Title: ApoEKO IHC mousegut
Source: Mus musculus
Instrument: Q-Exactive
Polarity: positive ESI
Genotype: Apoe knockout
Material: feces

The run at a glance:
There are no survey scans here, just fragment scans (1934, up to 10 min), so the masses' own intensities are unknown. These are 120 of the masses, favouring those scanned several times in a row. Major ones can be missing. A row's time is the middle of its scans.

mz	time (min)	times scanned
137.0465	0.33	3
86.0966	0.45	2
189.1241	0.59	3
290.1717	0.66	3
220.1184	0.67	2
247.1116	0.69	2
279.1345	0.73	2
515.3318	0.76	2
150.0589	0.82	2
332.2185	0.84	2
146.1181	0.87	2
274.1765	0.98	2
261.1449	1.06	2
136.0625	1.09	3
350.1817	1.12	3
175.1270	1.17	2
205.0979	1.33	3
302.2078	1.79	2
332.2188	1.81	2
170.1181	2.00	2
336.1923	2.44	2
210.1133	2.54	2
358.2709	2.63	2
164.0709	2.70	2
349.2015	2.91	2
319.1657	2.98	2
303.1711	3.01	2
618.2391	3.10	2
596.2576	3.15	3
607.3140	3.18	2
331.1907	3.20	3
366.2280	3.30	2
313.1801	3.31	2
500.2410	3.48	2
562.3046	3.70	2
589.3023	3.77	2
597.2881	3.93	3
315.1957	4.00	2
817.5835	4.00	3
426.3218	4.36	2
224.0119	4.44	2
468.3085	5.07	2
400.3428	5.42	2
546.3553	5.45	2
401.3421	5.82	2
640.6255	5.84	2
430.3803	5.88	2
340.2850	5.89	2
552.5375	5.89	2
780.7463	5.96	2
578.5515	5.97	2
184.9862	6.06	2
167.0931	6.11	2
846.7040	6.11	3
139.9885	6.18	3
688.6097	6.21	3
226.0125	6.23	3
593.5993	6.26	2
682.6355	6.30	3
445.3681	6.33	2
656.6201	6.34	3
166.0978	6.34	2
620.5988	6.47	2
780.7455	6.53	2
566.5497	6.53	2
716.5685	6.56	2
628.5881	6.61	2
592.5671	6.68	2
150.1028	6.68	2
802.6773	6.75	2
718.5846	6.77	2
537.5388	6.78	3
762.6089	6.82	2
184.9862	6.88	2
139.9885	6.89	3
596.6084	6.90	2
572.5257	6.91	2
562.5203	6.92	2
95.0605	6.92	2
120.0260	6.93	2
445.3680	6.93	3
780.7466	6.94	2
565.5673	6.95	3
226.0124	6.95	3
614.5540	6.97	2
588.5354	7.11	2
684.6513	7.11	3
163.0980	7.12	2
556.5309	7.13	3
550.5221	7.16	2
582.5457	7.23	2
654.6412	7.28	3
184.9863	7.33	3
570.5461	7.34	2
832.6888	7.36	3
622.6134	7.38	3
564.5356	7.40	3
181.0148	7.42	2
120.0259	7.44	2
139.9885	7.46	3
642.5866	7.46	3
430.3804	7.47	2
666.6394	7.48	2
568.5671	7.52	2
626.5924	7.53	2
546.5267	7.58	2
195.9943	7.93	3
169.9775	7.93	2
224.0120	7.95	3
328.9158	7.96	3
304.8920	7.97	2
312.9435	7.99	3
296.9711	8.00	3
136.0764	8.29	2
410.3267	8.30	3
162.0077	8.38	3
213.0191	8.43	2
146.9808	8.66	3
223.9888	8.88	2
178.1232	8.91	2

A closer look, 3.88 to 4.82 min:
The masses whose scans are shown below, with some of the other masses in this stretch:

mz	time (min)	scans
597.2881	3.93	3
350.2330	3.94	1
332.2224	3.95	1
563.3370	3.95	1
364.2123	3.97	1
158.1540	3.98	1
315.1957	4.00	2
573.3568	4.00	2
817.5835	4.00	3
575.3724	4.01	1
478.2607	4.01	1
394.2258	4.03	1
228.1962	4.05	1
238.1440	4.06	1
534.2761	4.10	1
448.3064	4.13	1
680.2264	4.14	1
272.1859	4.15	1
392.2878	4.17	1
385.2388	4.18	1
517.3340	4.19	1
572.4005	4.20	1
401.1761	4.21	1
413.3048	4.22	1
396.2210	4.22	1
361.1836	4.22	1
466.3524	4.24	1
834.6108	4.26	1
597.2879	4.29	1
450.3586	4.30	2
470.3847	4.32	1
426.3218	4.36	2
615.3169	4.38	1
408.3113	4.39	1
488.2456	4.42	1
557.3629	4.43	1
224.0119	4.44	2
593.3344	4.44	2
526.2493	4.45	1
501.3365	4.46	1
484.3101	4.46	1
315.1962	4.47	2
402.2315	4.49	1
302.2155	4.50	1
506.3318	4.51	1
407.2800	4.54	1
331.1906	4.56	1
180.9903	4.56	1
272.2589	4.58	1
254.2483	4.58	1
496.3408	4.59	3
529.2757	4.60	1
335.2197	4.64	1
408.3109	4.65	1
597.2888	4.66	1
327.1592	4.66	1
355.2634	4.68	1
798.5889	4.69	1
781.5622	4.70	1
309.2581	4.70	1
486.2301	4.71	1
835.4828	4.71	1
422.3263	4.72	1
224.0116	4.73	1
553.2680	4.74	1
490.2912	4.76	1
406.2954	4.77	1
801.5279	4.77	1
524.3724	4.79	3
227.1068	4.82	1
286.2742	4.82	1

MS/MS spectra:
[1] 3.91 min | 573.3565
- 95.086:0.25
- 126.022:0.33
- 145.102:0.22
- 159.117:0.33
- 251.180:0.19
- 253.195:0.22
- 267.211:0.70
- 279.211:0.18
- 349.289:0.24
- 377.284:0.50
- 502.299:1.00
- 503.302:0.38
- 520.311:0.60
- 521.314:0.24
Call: C29H53N2O7S+; most likely C29H49NO7S as [M+NH4]+. No structure assigned. Class: Steroids and steroid derivatives.
Fragment ions:
  95.086 C7H11+
  126.022 C2H8NO3S+
  145.102 C11H13+
  159.117 C12H15+
  253.195 C19H25+
  267.211 C20H27+
  502.299 C29H44NO4S+
  520.311 C29H46NO5S+ (loss of 2 H2O + NH3)

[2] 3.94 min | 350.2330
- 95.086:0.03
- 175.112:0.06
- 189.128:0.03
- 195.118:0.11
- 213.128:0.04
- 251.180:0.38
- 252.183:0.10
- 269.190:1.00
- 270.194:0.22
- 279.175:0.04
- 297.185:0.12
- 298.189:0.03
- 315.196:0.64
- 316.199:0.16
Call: [M+NH4]+ of C20H28O4; a weak lead is CC(C)(O)c1ccc2c(c1)C(O)CC1C(C)(C(=O)O)CCCC21C or something close to it.
Structure candidates for C20H28O4 [M+NH4]+, most likely first:
  CC(C)(O)c1ccc2c(c1)C(O)CC1C(C)(C(=O)O)CCCC21C: 0.28
  CC(CO)c1ccc2c(c1)C(O)CC1C(C)(C(=O)O)CCCC21C: 0.12
  1beta,7beta-Dihydroxydehydroabietic acid, CC(C)c1ccc2c(c1)C(O)CC1C(C)(C(=O)O)CCC(O)C21C: 0.05
  CC(C)(O)c1ccc2c(c1)CCC1C(C)(C(=O)O)CCC(O)C21C: 0.03
  CC(O)(CO)c1ccc2c(c1)CCC1C(C)(C(=O)O)CCCC21C: 0.03
  something else: 0.49
Fragment ions:
  175.112 C12H15O+
  251.180 C19H23+
  269.190 C19H25O+
  297.185 C20H25O2+ (loss of 2 H2O + NH3)
  315.196 C20H27O3+ (loss of H2O + NH3)

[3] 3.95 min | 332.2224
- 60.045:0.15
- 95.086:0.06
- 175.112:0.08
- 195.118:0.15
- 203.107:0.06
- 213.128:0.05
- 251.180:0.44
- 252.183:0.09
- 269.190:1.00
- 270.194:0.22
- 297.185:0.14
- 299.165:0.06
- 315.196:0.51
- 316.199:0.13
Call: C20H30NO3+; most likely C20H26O3 as [M+NH4]+. No structure assigned.
Fragment ions:
  95.086 C7H11+
  175.112 C12H15O+
  203.107 C13H15O2+
  213.128 C15H17O+
  251.180 C19H23+
  269.190 C19H25O+ (loss of CH5NO2)
  297.185 C20H25O2+ (loss of H2O + NH3)
  315.196 C20H27O3+ (loss of NH3)

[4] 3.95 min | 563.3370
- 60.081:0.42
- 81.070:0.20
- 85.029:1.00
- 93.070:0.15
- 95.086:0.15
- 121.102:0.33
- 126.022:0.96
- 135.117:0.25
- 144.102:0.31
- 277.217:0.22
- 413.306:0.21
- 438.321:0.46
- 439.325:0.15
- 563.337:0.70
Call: C27H51N2O8S+; most likely C27H50N2O8S as [M+H]+. No structure assigned.
Structure candidates for C27H50N2O8S [M+H]+, most likely first:
  C[N+](C)(C)CC(CC(=O)[O-])OC(=O)CCCCCCCC=CCCCCCCCC(=O)NCCS(=O)(=O)O (in silico): 0.19
  something else: 0.81
Fragment ions:
  60.081 C3H10N+
  81.070 C6H9+
  85.029 C4H5O2+
  93.070 C7H9+
  95.086 C7H11+
  121.102 C9H13+
  126.022 C2H8NO3S+
  135.117 C10H15+
  144.102 C7H14NO2+
  277.217 C18H29O2+
  438.321 C25H44NO5+
  563.337 C27H51N2O8S+ precursor

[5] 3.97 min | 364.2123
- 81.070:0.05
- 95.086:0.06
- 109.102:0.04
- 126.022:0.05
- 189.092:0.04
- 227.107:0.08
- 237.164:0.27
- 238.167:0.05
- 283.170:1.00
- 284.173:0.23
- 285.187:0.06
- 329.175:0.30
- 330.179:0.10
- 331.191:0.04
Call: C20H30NO5+; most likely C20H26O5 as [M+NH4]+. No structure assigned. Class: Prenol lipids.
Structure candidates for C20H26O5 [M+NH4]+, most likely first:
  CC(C(=O)O)c1ccc2c(c1)C(O)CC1C(C)(C(=O)O)CCCC21C (in silico): 0.08
  CC(CO)c1ccc2c(c1)C(=O)CC1C(C)(C(=O)O)CCC(O)C21C: 0.05
  something else: 0.87
Fragment ions:
  81.070 C6H9+
  95.086 C7H11+
  109.102 C8H13+
  237.164 C18H21+
  283.170 C19H23O2+
  329.175 C20H25O4+ (loss of H2O + NH3)

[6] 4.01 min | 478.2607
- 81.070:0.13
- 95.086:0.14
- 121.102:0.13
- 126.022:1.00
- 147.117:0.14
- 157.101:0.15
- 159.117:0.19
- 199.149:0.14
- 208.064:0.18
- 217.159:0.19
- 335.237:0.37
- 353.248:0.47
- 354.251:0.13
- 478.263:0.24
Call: Level 3: related to the [M+H-2H2O]+ ion of taurohyocholic acid, CC(CCC(=O)NCCS(=O)(=O)O)C1CCC2C3C(O)C(O)C4CC(O)CCC4(C)C3CCC12C, with -H2 (-2.0157 Da). Ion formula C26H40NO5S+. The scaffold is a hypothesis.
Fragment ions:
  81.070 C6H9+
  95.086 C7H11+
  121.102 C9H13+
  126.022 C2H8NO3S+
  147.117 C11H15+
  157.101 C12H13+
  159.117 C12H15+
  199.149 C15H19+
  208.064 C7H14NO4S+
  335.237 C24H31O+
  353.248 C24H33O2+
  478.263 C26H40NO5S+ precursor

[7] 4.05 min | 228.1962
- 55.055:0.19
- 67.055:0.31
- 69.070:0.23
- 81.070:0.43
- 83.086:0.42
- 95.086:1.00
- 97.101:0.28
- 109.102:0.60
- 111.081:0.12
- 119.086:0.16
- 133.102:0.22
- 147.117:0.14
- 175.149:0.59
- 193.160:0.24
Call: Composition C13H26NO2+; not identified further. Class: Fatty Acyls.
Fragment ions:
  55.055 C4H7+
  67.055 C5H7+
  69.070 C5H9+
  81.070 C6H9+
  83.086 C6H11+
  95.086 C7H11+
  97.101 C7H13+
  109.102 C8H13+
  111.081 C7H11O+
  119.086 C9H11+
  133.102 C10H13+
  147.117 C11H15+
  175.149 C13H19+ (loss of 2 H2O + NH3)
  193.160 C13H21O+ (loss of H2O + NH3)

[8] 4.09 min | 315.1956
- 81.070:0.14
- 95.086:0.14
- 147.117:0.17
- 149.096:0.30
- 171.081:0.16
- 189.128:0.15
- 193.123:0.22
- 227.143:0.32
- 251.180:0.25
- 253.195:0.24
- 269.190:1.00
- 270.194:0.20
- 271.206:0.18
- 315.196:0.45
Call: Appears at about the same time as scan 2, and together they fit one molecule, C20H28O4, as [M+NH4]+ there and [M+H-H2O]+ here. From this scan alone: [M+H]+ of C20H26O3; a weak lead is CC(C)c1ccc2c(c1)C(=O)CC1C(C)(C(=O)O)CCCC21C or something close to it.
Structure candidates for C20H26O3 [M+H]+, most likely first:
  CC(C)c1ccc2c(c1)C(=O)CC1C(C)(C(=O)O)CCCC21C: 0.24
  CC(C)c1cc2c(cc1O)C1(C)CCCC3(C)C(=O)OC(C2)C31: 0.06
  CC(C)c1cc2c(cc1O)C13CCCC(C)(COC1=O)C3CC2: 0.04
  something else: 0.66
Fragment ions:
  81.070 C6H9+
  95.086 C7H11+
  147.117 C11H15+
  149.096 C10H13O+
  171.081 C12H11O+
  189.128 C13H17O+
  193.123 C12H17O2+
  227.143 C16H19O+ (loss of C4H8O2)
  251.180 C19H23+ (loss of CH2O2 + H2O)
  253.195 C19H25+ (loss of CH2O3)
  269.190 C19H25O+ (loss of CH2O2)
  271.206 C19H27O+ (loss of CO2)
  315.196 C20H27O3+ precursor

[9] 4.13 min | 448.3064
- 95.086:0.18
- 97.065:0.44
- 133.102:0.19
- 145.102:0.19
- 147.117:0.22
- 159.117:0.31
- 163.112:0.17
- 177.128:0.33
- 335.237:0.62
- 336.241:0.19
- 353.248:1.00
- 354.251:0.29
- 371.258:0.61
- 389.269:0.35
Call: C26H42NO5+; most likely C26H38O5 as [M+NH4]+. No structure assigned. Class: Steroids and steroid derivatives.
Fragment ions:
  95.086 C7H11+
  97.065 C6H9O+
  133.102 C10H13+
  145.102 C11H13+
  147.117 C11H15+
  159.117 C12H15+
  163.112 C11H15O+
  177.128 C12H17O+
  335.237 C24H31O+
  353.248 C24H33O2+
  371.258 C24H35O3+ (loss of C2H7NO2)
  389.269 C24H37O4+ (loss of C2H5NO)

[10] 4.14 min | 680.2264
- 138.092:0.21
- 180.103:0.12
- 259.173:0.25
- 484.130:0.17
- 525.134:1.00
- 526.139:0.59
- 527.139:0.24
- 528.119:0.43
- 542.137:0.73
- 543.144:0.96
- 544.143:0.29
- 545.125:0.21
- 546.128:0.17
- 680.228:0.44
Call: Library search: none. No formula scored well. Small ions: 138.092 C8H12NO+.

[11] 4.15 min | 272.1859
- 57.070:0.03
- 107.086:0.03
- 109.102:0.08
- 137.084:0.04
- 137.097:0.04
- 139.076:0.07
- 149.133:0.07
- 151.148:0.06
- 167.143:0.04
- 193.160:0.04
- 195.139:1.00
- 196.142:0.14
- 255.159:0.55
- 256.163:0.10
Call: Composition C14H26NO4+; not identified further.
Fragment ions:
  109.102 C8H13+
  139.076 C8H11O2+
  149.133 C11H17+
  151.148 C11H19+
  167.143 C11H19O+
  195.139 C12H19O2+ (loss of C2H7NO2)
  255.159 C14H23O4+ (loss of NH3)

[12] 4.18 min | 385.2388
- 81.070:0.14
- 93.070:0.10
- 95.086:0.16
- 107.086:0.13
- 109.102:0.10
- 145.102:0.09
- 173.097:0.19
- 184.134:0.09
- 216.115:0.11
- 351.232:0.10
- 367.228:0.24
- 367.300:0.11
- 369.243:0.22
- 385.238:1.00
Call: Composition C24H33O4+; not identified further.
Fragment ions:
  81.070 C6H9+
  93.070 C7H9+
  95.086 C7H11+
  107.086 C8H11+
  109.102 C8H13+
  145.102 C11H13+
  173.097 C12H13O+
  216.115 C14H16O2+•
  367.228 C24H31O3+ (loss of H2O)
  385.238 C24H33O4+ precursor

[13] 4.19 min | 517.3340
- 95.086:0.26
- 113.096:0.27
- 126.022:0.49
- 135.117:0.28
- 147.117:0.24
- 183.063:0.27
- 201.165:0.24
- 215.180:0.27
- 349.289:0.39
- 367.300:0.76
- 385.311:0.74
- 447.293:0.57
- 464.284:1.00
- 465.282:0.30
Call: Ion formula probably C26H49N2O6S+.
Structure candidates for C26H45NO6S [M+NH4]+, most likely first:
  Taurochenodeoxycholic acid, CC(CCC(=O)NCCS(=O)(=O)O)C1CCC2C3C(O)CC4CC(O)CCC4(C)C3CCC12C: 0.11
  Taurodeoxycholic acid, CC(CCC(=O)NCCS(=O)(=O)O)C1CCC2C3CCC4CC(O)CCC4(C)C3CC(O)C12C: 0.06
  something else: 0.83
Fragment ions:
  95.086 C7H11+
  113.096 C7H13O+
  126.022 C2H8NO3S+
  135.117 C10H15+
  147.117 C11H15+
  201.165 C15H21+
  215.180 C16H23+
  349.289 C18H41N2O2S+
  464.284 C26H42NO4S+ (loss of 2 H2O + NH3)

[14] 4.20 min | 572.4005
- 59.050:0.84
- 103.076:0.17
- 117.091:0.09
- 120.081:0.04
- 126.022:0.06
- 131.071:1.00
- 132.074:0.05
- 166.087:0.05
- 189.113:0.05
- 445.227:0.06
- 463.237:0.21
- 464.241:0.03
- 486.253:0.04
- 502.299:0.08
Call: C27H58NO11+; most likely C27H54O11 as [M+NH4]+. No structure assigned.
Structure candidates for C27H54O11 [M+NH4]+, most likely first:
  CC(O)COC(C)COC(C)COC(C)COC(C)COC(C)COC(C)COC(C)COC(C)C(=O)O (in silico): 0.10
  CC(O)COC(C)COC(C)COC(C)C(=O)OC(C)COC(C)COC(C)COC(C)COC(C)CO: 0.08
  CC(O)COC(C)COC(C)COC(C)COC(C)COC(C)COC(C)COC(C)COCCC(=O)O: 0.07
  something else: 0.75
Fragment ions:
  59.050 C3H7O+
  103.076 C5H11O2+
  117.091 C6H13O2+
  131.071 C6H11O3+
  166.087 C9H12NO2+
  189.113 C9H17O4+

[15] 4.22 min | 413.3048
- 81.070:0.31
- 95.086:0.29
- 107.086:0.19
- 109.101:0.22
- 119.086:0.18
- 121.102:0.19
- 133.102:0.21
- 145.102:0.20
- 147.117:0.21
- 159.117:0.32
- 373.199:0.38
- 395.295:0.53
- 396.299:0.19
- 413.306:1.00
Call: Composition C27H41O3+; not identified further. Class: Steroids and steroid derivatives.
Fragment ions:
  81.070 C6H9+
  95.086 C7H11+
  107.086 C8H11+
  109.101 C8H13+
  119.086 C9H11+
  121.102 C9H13+
  133.102 C10H13+
  145.102 C11H13+
  147.117 C11H15+
  159.117 C12H15+
  395.295 C27H39O2+ (loss of H2O)
  413.306 C27H41O3+ precursor

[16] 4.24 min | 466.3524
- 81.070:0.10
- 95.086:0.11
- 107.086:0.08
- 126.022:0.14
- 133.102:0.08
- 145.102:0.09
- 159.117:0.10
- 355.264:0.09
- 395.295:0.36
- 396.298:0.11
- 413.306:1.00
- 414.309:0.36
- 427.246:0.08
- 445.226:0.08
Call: C27H48NO5+; most likely C27H44O5 as [M+NH4]+. No structure assigned. Class: Steroids and steroid derivatives.
Structure candidates for C27H44O5 [M+NH4]+, most likely first:
  CC(CCC(O)C(C)C(=O)O)C1CCC2C3C(O)C=C4CC(O)CCC4(C)C3CCC12C: 0.12
  7beta,12alpha-Dihydroxy-3-oxo-5beta-cholestan-26-oic acid, CC(CCCC(C)C1CCC2C3C(O)CC4CC(=O)CCC4(C)C3CC(O)C12C)C(=O)O: 0.07
  C=CCC1C(O)C2C(CC(O)C3(C)C(C(C)CCC(=O)O)CCC23)C2(C)CCC(O)CC12: 0.04
  something else: 0.77
Fragment ions:
  81.070 C6H9+
  95.086 C7H11+
  107.086 C8H11+
  133.102 C10H13+
  145.102 C11H13+
  159.117 C12H15+
  355.264 C24H35O2+
  395.295 C27H39O2+
  413.306 C27H41O3+ (loss of 2 H2O + NH3)

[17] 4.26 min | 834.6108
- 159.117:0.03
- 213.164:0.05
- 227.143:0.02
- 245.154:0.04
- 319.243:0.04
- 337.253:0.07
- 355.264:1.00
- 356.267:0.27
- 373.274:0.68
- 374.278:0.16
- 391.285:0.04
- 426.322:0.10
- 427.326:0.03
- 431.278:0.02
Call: Composition C48H84NO10+; not identified further.
Fragment ions:
  213.164 C16H21+
  245.154 C16H21O2+
  319.243 C24H31+
  337.253 C24H33O+
  355.264 C24H35O2+
  373.274 C24H37O3+
  426.322 C24H44NO5+

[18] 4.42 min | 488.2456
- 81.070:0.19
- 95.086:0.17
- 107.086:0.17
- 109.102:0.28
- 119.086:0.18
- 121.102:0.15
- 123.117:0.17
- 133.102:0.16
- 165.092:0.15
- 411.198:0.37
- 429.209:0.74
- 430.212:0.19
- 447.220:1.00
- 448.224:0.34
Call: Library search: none. No formula scored well. Small ions: 133.102 C10H13+, 123.117 C9H15+, 121.102 C9H13+, 119.086 C9H11+, 109.102 C8H13+, 107.086 C8H11+, 95.086 C7H11+, 81.070 C6H9+.

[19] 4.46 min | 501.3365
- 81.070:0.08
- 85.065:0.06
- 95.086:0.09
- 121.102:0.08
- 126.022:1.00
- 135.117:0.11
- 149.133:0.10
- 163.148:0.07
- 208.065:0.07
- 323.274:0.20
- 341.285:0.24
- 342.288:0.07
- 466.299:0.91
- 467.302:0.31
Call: [M+NH4]+ of C26H45NO5S: Taurolithocholic acid, CC(CCC(=O)NCCS(=O)(=O)O)C1CCC2C3CCC4CC(O)CCC4(C)C3CCC12C, or an isomer much like it. Class: Steroids and steroid derivatives.
Structure candidates for C26H45NO5S [M+NH4]+, most likely first:
  Taurolithocholic acid, CC(CCC(=O)NCCS(=O)(=O)O)C1CCC2C3CCC4CC(O)CCC4(C)C3CCC12C: 0.42
  CC(CCC(=O)NCCS(=O)(=O)O)C1CCC2C3CCC4CC(O)CCC4(C)C3CC(C)C12: 0.03
  something else: 0.55
Fragment ions:
  81.070 C6H9+
  85.065 C5H9O+
  95.086 C7H11+
  121.102 C9H13+
  126.022 C2H8NO3S+
  135.117 C10H15+
  149.133 C11H17+
  163.148 C12H19+
  208.065 C7H14NO4S+
  323.274 C24H35+
  341.285 C24H37O+
  466.299 C26H44NO4S+ (loss of H2O + NH3)

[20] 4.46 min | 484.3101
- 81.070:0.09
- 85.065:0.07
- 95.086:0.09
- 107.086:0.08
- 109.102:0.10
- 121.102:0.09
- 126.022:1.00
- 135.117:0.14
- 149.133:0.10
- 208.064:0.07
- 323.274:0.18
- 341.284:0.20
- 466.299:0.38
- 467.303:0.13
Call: Appears at about the same time as scan 19, and together they fit one molecule, C26H45NO5S, as [M+NH4]+ there and [M+H]+ here. C26H45NO5S, seen as [M+H]+. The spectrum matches Taurolithocholic acid, CC(CCC(=O)NCCS(=O)(=O)O)C1CCC2C3CCC4CC(O)CCC4(C)C3CCC12C (MSI level 2). Class: Lipids and lipid-like molecules > Steroids and steroid derivatives.
Fragment ions:
  81.070 C6H9+
  85.065 C5H9O+
  95.086 C7H11+
  107.086 C8H11+
  109.102 C8H13+
  121.102 C9H13+
  126.022 C2H8NO3S+
  135.117 C10H15+
  149.133 C11H17+
  208.064 C7H14NO4S+ (piece *C(C)CCC(=O)NCCS(=O)(=O)O)
  323.274 C24H35+
  341.284 C24H37O+
  466.299 C26H44NO4S+ (loss of H2O)

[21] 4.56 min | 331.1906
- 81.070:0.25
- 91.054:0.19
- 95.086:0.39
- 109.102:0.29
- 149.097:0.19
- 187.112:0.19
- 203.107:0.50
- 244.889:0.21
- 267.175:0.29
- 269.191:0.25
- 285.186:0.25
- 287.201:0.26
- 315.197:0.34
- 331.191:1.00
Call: Composition C20H27O4+; not identified further.
Fragment ions:
  81.070 C6H9+
  91.054 C7H7+
  95.086 C7H11+
  109.102 C8H13+
  149.097 C10H13O+
  187.112 C13H15O+
  203.107 C13H15O2+
  267.175 C19H23O+ (loss of CH2O2 + H2O)
  269.191 C19H25O+ (loss of CH2O3)
  285.186 C19H25O2+ (loss of CH2O2)
  287.201 C19H27O2+ (loss of CO2)
  331.191 C20H27O4+ precursor

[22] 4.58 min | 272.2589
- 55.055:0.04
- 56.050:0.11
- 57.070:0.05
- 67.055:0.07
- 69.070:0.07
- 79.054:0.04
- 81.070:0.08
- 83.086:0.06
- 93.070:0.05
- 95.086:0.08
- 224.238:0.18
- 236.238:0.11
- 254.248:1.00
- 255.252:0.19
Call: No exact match. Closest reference: SPB 17:1;O2 ([M+H]+ 286.2741), shifted by -14.0157 (-CH2). Ion C16H34NO2+, neutral C16H33NO2. Most simply one CH2 fewer (demethylated form or lower homolog), position undetermined. The scaffold is a hypothesis.
Fragment ions:
  55.055 C4H7+
  56.050 C3H6N+
  57.070 C4H9+
  67.055 C5H7+
  69.070 C5H9+
  79.054 C6H7+
  81.070 C6H9+
  83.086 C6H11+
  93.070 C7H9+
  95.086 C7H11+
  224.238 C15H30N+ (loss of CH4O2)
  236.238 C16H30N+ (loss of 2 H2O)
  254.248 C16H32NO+ (loss of H2O)

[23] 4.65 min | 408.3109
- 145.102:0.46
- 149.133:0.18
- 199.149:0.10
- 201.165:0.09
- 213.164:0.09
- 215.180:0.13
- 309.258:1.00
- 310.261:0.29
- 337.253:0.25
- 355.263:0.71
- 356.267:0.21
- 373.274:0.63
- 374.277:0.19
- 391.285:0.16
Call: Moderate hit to 12-Ketolithocholic acid, CC(CCC(=O)O)C1CCC2C3CCC4CC(O)CCC4(C)C3CC(=O)C12C; C24H38O4 as [M+NH4]+. The formula is firmer than the structure. Compound class: Lipids and lipid-like molecules > Steroids and steroid derivatives.
Fragment ions:
  145.102 C11H13+
  149.133 C11H17+
  199.149 C15H19+
  201.165 C15H21+
  213.164 C16H21+
  215.180 C16H23+
  309.258 C23H33+
  337.253 C24H33O+
  355.263 C24H35O2+ (loss of 2 H2O + NH3)
  373.274 C24H37O3+ (loss of H2O + NH3)
  391.285 C24H39O4+ (loss of NH3)

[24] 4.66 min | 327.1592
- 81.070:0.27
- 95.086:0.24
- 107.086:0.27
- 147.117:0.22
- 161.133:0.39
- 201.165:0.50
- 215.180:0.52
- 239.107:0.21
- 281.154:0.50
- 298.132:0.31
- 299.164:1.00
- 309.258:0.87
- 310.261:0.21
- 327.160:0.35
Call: Composition C20H23O4+; not identified further. This scan alone may not settle the call.
Structure candidates for C20H22O4 [M+H]+, most likely first:
  triptonolide, CC(C)c1ccc2c(c1O)C(=O)CC1C3=C(CCC21C)C(=O)OC3: 0.25
  CC(C)c1cc2c(cc1O)C1(C)CCCC3(C)C(=O)OC(=C31)C2=O: 0.10
  CC(C)c1ccc2c(c1O)C(=O)CC1C3=C(CCC21C)COC3=O: 0.06
  Triptoquinonide, CC(C)C1=CC(=O)C2=C(CCC3C4=C(CCC23C)C(=O)OC4)C1=O: 0.03
  something else: 0.56
Fragment ions:
  81.070 C6H9+
  95.086 C7H11+
  107.086 C8H11+
  147.117 C11H15+
  161.133 C12H17+
  239.107 C16H15O2+ (loss of C4H8O2)
  281.154 C19H21O2+ (loss of CH2O2)
  299.164 C19H23O3+ (loss of CO)
  327.160 C20H23O4+ precursor

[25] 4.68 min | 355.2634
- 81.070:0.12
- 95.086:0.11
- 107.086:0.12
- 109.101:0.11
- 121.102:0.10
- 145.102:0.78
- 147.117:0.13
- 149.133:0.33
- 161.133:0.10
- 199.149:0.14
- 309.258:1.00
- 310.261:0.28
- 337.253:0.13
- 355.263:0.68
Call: Appears at about the same time as scan 23, and together they fit one molecule, C24H38O4, as [M+NH4]+ there and [M+H-2H2O]+ here. That would make the ion C24H35O2+.
Fragment ions:
  81.070 C6H9+
  95.086 C7H11+
  107.086 C8H11+
  109.101 C8H13+
  121.102 C9H13+
  145.102 C11H13+
  147.117 C11H15+
  149.133 C11H17+
  161.133 C12H17+
  199.149 C15H19+
  309.258 C23H33+ (loss of CH2O2)
  337.253 C24H33O+ (loss of H2O)
  355.263 C24H35O2+ precursor

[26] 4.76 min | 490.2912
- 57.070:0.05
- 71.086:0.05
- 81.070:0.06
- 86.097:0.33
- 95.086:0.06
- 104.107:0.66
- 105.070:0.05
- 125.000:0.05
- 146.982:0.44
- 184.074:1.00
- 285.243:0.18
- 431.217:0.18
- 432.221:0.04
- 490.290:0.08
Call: Level 3: C22H46NO7P | [M+Na]+ | LPC 14:0 or isomer. Belongs to lysophosphatidylcholine.
Fragment ions:
  57.070 C4H9+
  71.086 C5H11+
  81.070 C6H9+
  86.097 C5H12N+
  95.086 C7H11+
  104.107 C5H14NO+
  146.982 C2H5NaO4P+
  285.243 C17H33O3+
  431.217 C19H37NaO7P+ (loss of C3H9N)
  490.290 C22H46NNaO7P+ precursor

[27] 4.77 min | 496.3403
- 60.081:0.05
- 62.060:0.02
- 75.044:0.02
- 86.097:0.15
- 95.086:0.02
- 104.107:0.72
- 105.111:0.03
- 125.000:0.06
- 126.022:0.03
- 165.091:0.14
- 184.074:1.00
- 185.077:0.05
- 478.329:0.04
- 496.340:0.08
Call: Fragments are those of a lysophosphatidylcholine. Mass fits LPC 16:0, C24H50NO7P, as [M+H]+.
Fragment ions:
  60.081 C3H10N+
  86.097 C5H12N+
  104.107 C5H14NO+
  125.000 C2H6O4P+
  165.091 C10H13O2+
  184.074 C5H15NO4P+
  478.329 C24H49NO6P+ (loss of H2O)
  496.340 C24H51NO7P+ precursor

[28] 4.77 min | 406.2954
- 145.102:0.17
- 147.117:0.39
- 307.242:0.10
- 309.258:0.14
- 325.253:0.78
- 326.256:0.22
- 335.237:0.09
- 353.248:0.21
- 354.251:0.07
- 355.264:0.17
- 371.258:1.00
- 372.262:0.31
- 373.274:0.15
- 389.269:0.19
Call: Composition C24H40NO4+; not identified further. Class: Steroids and steroid derivatives.
Fragment ions:
  145.102 C11H13+
  147.117 C11H15+
  307.242 C23H31+
  309.258 C23H33+
  325.253 C23H33O+
  335.237 C24H31O+
  353.248 C24H33O2+ (loss of 2 H2O + NH3)
  371.258 C24H35O3+ (loss of H2O + NH3)
  389.269 C24H37O4+ (loss of NH3)

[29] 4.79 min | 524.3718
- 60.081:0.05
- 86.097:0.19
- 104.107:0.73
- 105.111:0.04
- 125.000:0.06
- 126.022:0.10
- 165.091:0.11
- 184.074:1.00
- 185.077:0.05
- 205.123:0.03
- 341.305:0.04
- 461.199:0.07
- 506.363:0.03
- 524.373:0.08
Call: Level 3: LPC 18:0 | C26H54NO7P | [M+H]+. Branching and the place of the chain on the backbone are not determined.
Fragment ions:
  60.081 C3H10N+
  86.097 C5H12N+
  104.107 C5H14NO+
  125.000 C2H6O4P+
  165.091 C10H13O2+
  184.074 C5H15NO4P+
  524.373 C26H55NO7P+ precursor

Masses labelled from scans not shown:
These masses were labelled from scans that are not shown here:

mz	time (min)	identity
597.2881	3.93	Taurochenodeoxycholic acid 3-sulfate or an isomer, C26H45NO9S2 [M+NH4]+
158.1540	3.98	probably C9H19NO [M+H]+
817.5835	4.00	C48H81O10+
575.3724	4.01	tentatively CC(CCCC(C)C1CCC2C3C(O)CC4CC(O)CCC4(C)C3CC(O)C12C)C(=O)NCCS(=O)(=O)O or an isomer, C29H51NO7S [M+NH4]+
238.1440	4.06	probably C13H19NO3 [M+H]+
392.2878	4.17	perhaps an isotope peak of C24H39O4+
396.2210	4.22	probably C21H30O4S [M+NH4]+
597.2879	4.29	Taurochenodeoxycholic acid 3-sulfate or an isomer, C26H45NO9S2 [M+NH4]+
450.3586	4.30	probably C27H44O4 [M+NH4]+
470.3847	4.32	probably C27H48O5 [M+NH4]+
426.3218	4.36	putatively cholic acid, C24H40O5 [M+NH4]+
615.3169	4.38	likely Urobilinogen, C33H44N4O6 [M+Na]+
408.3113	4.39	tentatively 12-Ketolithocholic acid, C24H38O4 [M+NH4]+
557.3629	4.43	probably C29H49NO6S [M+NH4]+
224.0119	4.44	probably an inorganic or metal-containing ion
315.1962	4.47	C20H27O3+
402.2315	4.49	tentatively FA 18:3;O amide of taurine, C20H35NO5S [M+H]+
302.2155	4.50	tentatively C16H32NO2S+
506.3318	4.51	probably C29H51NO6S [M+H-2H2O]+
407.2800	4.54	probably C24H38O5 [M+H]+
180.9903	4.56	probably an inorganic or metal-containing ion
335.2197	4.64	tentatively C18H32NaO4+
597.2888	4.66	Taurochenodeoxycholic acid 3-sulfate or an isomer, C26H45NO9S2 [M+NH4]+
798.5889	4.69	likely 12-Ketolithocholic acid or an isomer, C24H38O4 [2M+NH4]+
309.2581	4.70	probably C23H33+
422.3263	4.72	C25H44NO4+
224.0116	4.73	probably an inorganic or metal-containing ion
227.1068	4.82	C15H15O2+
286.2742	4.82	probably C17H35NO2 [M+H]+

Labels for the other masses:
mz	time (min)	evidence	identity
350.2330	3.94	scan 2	tentatively CC(C)(O)c1ccc2c(c1)C(O)CC1C(C)(C(=O)O)CCCC21C or an isomer, C20H28O4 [M+NH4]+
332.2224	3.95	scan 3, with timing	probably [M+NH4]+ of the molecule that gives 315.1957 (tentatively CC(C)c1ccc2c(c1)C(=O)CC1C(C)(C(=O)O)CCCC21C or an isomer)
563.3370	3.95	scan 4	probably C27H50N2O8S [M+H]+
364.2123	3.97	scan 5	probably C20H26O5 [M+NH4]+
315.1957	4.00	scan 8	tentatively CC(C)c1ccc2c(c1)C(=O)CC1C(C)(C(=O)O)CCCC21C or an isomer, C20H26O3 [M+H]+
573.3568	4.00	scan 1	probably C29H49NO7S [M+NH4]+
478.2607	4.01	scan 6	C26H40NO5S+
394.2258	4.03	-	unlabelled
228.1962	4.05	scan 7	C13H26NO2+
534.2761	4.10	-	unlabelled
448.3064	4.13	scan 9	probably C26H38O5 [M+NH4]+
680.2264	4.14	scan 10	unlabelled
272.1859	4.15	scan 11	C14H26NO4+
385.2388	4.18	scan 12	C24H33O4+
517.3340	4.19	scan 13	tentatively C26H49N2O6S+
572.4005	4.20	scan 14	probably C27H54O11 [M+NH4]+
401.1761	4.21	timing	probably [M+Na]+ of the molecule that gives 396.2210 (C21H30O4S)
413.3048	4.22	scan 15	C27H41O3+
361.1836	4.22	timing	probably [M+H-H2O]+ of the molecule that gives 396.2210 (C21H30O4S)
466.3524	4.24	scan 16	probably C27H44O5 [M+NH4]+
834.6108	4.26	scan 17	C48H84NO10+
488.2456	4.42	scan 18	unlabelled
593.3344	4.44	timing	probably [M+H]+ of the molecule that gives 615.3169 (likely Urobilinogen)
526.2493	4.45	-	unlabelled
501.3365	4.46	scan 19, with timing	probably [M+NH4]+ of the molecule that gives 484.3101 (putatively Taurolithocholic acid)
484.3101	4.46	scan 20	putatively Taurolithocholic acid, C26H45NO5S [M+H]+
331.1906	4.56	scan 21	C20H27O4+
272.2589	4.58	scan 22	probably C16H33NO2 [M+H]+
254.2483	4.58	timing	probably [M+H-H2O]+ of the molecule that gives 272.2589 (C16H33NO2)
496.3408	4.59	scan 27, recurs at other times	LPC 16:0, C24H50NO7P [M+H]+ (perhaps background, or a peak's tail)
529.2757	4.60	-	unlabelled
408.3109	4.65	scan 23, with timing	probably [M+NH4]+ of the molecule that gives 798.5889 (likely 12-Ketolithocholic acid or an isomer)
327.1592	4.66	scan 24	probably C20H23O4+
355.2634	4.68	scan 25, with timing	probably [M+H-2H2O]+ of the molecule that gives 798.5889 (likely 12-Ketolithocholic acid or an isomer)
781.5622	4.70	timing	probably [2M+H]+ of the molecule that gives 798.5889 (likely 12-Ketolithocholic acid or an isomer)
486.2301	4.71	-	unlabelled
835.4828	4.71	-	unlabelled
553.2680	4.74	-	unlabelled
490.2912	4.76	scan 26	tentatively LPC 14:0 or an isomer, C22H46NO7P [M+Na]+
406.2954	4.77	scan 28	C24H40NO4+
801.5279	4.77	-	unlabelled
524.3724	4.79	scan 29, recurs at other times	LPC 18:0, C26H54NO7P [M+H]+ (perhaps background, or a peak's tail)

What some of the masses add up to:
- At 4.00 min, 2 masses probably come from one molecule, tentatively CC(C)c1ccc2c(c1)C(=O)CC1C(C)(C(=O)O)CCCC21C or an isomer (C20H26O3): 315.1957 [M+H]+ and 332.2224 [M+NH4]+.
- At 4.22 min, 3 masses probably come from one molecule, C21H30O4S: 396.2210 [M+NH4]+, 401.1761 [M+Na]+ and 361.1836 [M+H-H2O]+.
- At 4.38 min, 2 masses probably come from one molecule, likely Urobilinogen (C33H44N4O6): 615.3169 [M+Na]+ and 593.3344 [M+H]+.
- At 4.46 min, 2 masses probably come from one molecule, putatively Taurolithocholic acid (C26H45NO5S): 484.3101 [M+H]+ and 501.3365 [M+NH4]+.
- At 4.58 min, 2 masses probably come from one molecule, C16H33NO2: 272.2589 [M+H]+ and 254.2483 [M+H-H2O]+.
- At 4.69 min, 4 masses probably come from one molecule, likely 12-Ketolithocholic acid or an isomer (C24H38O4): 798.5889 [2M+NH4]+, 408.3109 [M+NH4]+, 355.2634 [M+H-2H2O]+ and 781.5622 [2M+H]+.